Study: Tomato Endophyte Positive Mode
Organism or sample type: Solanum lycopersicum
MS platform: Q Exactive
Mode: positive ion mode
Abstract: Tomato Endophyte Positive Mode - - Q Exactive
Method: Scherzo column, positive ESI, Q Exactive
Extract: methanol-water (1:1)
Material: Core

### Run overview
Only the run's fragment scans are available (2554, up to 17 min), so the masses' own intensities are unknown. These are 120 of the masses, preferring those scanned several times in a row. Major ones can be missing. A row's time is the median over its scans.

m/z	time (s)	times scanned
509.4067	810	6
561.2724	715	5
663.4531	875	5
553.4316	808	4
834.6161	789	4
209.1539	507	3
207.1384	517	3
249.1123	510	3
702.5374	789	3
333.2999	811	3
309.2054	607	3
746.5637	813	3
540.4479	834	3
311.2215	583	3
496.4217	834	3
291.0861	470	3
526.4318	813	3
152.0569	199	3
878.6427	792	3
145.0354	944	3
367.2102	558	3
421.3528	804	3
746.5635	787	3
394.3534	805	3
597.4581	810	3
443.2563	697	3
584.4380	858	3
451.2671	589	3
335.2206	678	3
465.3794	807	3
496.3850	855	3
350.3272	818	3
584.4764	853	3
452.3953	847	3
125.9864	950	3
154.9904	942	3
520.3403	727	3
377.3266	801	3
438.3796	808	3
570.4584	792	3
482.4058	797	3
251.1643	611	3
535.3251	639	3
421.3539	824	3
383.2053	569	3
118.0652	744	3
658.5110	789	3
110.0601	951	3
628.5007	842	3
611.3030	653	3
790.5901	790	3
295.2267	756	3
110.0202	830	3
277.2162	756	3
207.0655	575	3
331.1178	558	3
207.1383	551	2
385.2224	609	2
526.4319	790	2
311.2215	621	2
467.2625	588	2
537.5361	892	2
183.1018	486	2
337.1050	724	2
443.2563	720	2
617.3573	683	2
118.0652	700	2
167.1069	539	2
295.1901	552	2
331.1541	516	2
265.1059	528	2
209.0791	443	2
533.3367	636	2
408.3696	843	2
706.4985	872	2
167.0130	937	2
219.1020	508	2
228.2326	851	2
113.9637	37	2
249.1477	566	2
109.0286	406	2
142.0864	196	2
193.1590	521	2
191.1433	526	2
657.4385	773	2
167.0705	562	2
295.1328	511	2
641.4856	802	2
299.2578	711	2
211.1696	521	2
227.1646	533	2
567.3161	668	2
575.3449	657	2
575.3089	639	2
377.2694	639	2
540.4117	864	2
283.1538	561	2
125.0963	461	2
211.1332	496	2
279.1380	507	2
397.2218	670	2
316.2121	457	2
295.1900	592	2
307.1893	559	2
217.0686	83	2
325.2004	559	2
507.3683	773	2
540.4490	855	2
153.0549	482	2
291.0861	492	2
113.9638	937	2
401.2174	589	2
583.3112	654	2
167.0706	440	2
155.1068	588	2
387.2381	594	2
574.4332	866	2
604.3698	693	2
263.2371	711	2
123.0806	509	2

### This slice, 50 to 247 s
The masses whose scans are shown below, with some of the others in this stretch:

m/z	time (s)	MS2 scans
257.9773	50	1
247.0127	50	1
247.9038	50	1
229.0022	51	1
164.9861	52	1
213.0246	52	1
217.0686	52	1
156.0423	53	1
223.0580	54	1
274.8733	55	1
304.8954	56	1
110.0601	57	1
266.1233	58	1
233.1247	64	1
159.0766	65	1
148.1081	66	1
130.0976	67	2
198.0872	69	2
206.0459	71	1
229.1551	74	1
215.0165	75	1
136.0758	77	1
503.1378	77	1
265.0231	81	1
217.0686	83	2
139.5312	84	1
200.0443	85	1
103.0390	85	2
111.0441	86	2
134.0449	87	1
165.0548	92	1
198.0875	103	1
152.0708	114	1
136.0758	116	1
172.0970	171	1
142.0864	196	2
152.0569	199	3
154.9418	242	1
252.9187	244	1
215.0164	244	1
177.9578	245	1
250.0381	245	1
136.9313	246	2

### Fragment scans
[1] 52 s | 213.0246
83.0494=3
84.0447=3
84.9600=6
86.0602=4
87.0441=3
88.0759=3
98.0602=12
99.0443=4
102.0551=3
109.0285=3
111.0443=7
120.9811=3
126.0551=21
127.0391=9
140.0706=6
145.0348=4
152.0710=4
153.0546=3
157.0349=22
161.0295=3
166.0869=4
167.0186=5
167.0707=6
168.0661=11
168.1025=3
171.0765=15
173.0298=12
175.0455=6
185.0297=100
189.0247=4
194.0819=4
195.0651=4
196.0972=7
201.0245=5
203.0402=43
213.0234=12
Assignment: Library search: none. Formula: undetermined. Losses from the precursor: CO to 185.0297.

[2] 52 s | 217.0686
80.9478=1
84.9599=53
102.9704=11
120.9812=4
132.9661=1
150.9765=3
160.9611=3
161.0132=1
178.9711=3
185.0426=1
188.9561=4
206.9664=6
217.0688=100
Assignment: Reads as inorganic or metal-containing ion. A better scan would help confirm this. Estimated probability 0.78.

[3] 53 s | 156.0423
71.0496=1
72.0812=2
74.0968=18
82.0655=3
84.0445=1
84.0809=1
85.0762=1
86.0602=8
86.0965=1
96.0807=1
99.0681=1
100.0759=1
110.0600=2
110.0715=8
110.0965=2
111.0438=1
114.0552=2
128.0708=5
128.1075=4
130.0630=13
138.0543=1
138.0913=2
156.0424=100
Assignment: Ion formula probably C5H11KNO2+. Another ion of the same compound would help confirm this.

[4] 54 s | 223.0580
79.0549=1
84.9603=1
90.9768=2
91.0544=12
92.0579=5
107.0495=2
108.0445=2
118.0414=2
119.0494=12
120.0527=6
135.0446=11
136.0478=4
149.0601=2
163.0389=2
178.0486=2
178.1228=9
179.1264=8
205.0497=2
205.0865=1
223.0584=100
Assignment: Composition C9H12NaO5+; not identified further. Another ion of the same compound would help confirm this.

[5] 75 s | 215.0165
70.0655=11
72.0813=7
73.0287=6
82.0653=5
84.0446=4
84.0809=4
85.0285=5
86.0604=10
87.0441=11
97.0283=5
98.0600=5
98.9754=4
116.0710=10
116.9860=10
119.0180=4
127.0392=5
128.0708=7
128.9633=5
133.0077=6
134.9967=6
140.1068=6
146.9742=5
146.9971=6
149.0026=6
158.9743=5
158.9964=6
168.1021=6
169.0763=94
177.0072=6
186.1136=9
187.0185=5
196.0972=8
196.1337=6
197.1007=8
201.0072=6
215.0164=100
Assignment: Reads as inorganic or metal-containing ion. A better scan would help confirm this. Estimated probability 0.78.

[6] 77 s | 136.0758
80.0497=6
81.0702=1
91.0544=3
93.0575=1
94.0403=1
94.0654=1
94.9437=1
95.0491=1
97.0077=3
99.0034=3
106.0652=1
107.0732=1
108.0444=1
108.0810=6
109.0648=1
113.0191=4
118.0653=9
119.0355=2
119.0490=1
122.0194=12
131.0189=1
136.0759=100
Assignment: Composition C8H10NO+; not identified further. Estimated probability 1.00.
Annotated peaks: 136.0759: C8H10NO+ precursor | 119.0490: C8H7O+ loss of NH3 | 118.0653: C8H8N+ loss of H2O | 109.0648: C7H9O+ loss of HCN | 108.0810: C7H10N+ loss of CO | 108.0444: C6H6NO+ loss of C2H4 | 106.0652: C7H8N+ loss of CH2O | 95.0491: C6H7O+ loss of C2H3N | 94.0654: C6H8N+ loss of C2H2O | 93.0575: C6H7N+• | 91.0544: C7H7+ loss of CH3NO | 81.0702: C6H9+ loss of C2HNO | 80.0497: C5H6N+ loss of C3H4O

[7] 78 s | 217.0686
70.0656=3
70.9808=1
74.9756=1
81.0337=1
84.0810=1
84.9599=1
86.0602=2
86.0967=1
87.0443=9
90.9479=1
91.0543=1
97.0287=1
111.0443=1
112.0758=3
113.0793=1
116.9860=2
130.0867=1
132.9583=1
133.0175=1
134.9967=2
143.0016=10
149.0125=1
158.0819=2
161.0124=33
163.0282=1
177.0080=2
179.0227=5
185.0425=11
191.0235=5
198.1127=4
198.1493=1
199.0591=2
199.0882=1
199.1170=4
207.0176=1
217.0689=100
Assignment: Composition C7H14NaO6+; not identified further. A better scan would help confirm this.

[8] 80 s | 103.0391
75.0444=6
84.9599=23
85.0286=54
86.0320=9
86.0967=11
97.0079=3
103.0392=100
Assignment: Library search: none. Formula: undetermined. Losses from the precursor: H2O to 85.0286, CO to 75.0444. By mass alone: 85.0286 C4H5O2+, 75.0444 C3H7O2+.

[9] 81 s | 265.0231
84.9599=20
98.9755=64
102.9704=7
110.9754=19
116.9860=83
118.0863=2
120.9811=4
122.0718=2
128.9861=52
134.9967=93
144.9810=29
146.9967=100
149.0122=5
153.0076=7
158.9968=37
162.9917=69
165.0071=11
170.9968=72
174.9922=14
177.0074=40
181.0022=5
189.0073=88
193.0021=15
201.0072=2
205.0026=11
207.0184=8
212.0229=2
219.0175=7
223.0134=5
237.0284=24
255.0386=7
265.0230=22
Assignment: Likely calcium adduct ion: CaC7H13O8+. Estimated probability 0.97.

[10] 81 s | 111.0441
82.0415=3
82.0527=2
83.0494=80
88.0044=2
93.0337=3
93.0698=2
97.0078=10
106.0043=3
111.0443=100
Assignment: Ion C6H7O2+, likely [M+H]+ of C6H6O2; structure open. Estimated probability 0.82.
Ranked candidates for C6H6O2 [M+H]+: Hydroquinone, Oc1ccc(O)cc1 0.09 | Resorcinol, Oc1cccc(O)c1 0.06 | Catechol, Oc1ccccc1O 0.06 | 5-Methylfurfural, Cc1ccc(C=O)o1 0.04 | something else 0.75
Annotated peaks: 111.0443: C6H7O2+ precursor | 93.0337: C6H5O+ loss of H2O | 83.0494: C5H7O+ loss of CO

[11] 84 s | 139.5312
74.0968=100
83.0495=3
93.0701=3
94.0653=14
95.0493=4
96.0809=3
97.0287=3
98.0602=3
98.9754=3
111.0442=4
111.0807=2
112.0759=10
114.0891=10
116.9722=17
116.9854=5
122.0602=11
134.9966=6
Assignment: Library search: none. Formula: undetermined.

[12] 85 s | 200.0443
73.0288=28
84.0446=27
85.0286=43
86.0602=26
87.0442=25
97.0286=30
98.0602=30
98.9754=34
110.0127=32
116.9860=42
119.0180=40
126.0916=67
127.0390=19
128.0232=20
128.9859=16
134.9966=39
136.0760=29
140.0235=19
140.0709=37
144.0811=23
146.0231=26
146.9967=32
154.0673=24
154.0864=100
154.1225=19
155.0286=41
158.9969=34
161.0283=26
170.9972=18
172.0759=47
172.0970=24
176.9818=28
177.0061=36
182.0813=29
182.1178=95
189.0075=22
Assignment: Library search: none. Formula: undetermined. Losses from the precursor: C2H4O2 to 140.0235. By mass alone: 127.0390 C6H7O3+, 97.0286 C5H5O2+, 84.0446 C4H6NO+.

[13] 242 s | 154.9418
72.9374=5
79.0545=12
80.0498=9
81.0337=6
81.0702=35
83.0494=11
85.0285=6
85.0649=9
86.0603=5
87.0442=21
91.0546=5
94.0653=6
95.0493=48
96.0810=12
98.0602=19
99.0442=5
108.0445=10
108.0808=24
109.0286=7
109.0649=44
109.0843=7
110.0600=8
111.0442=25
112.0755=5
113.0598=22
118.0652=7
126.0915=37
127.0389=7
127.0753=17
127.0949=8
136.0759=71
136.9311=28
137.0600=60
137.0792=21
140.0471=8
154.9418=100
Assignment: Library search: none. Formula: undetermined. Losses from the precursor: H2O to 136.9311.

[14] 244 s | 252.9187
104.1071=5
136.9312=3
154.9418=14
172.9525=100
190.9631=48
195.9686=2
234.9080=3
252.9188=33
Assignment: Reads as inorganic or metal-containing ion. Estimated probability 0.80.

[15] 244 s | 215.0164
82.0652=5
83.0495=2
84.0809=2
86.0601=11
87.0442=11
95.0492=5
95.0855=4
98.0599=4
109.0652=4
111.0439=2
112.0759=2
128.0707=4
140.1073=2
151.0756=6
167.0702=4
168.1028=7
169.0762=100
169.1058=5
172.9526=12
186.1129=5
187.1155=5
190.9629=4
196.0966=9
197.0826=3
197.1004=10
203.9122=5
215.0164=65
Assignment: Reads as inorganic or metal-containing ion. A better scan would help confirm this. Estimated probability 0.78.

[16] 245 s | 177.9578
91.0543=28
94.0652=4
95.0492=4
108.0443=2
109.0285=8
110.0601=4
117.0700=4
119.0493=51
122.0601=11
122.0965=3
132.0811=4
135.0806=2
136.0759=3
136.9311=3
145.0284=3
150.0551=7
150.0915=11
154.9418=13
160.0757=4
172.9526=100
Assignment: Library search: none. Formula: undetermined.

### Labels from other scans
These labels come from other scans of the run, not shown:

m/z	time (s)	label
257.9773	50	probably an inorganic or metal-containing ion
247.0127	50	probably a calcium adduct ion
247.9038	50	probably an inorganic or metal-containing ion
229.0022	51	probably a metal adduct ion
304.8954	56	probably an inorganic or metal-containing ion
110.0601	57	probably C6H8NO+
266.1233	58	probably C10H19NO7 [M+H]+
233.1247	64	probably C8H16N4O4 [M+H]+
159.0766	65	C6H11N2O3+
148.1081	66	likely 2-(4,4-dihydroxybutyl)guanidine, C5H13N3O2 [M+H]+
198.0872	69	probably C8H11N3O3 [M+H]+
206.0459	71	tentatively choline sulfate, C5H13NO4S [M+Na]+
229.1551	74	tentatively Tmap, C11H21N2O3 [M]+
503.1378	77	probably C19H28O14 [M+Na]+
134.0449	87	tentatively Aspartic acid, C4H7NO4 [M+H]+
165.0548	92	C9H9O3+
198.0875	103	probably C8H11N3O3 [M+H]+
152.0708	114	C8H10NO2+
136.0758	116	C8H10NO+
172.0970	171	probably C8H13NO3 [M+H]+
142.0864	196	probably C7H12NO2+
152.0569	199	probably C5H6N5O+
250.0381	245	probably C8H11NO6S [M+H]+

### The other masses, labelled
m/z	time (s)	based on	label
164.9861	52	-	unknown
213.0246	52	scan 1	unknown
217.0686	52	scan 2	probably an inorganic or metal-containing ion
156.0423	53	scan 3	tentatively C5H11KNO2+
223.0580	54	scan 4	probably C9H12NaO5+
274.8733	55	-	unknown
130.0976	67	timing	probably [M+H-H2O]+ of the molecule that gives 148.1081 (likely 2-(4,4-dihydroxybutyl)guanidine)
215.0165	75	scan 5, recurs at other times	probably an inorganic or metal-containing ion (perhaps background, or a peak's tail)
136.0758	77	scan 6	C8H10NO+
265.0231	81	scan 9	probably a calcium adduct ion
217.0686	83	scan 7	probably C7H14NaO6+
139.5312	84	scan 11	unknown
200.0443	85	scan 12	unknown
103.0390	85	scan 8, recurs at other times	unknown (perhaps background, or a peak's tail)
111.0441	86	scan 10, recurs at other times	probably C6H6O2 [M+H]+ (perhaps background, or a peak's tail)
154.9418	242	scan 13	unknown
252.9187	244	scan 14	probably an inorganic or metal-containing ion
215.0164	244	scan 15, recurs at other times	probably an inorganic or metal-containing ion (perhaps background, or a peak's tail)
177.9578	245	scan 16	unknown
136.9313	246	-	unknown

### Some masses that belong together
- At 66 s, 2 masses probably come from one molecule, likely 2-(4,4-dihydroxybutyl)guanidine (C5H13N3O2): 148.1081 [M+H]+ and 130.0976 [M+H-H2O]+.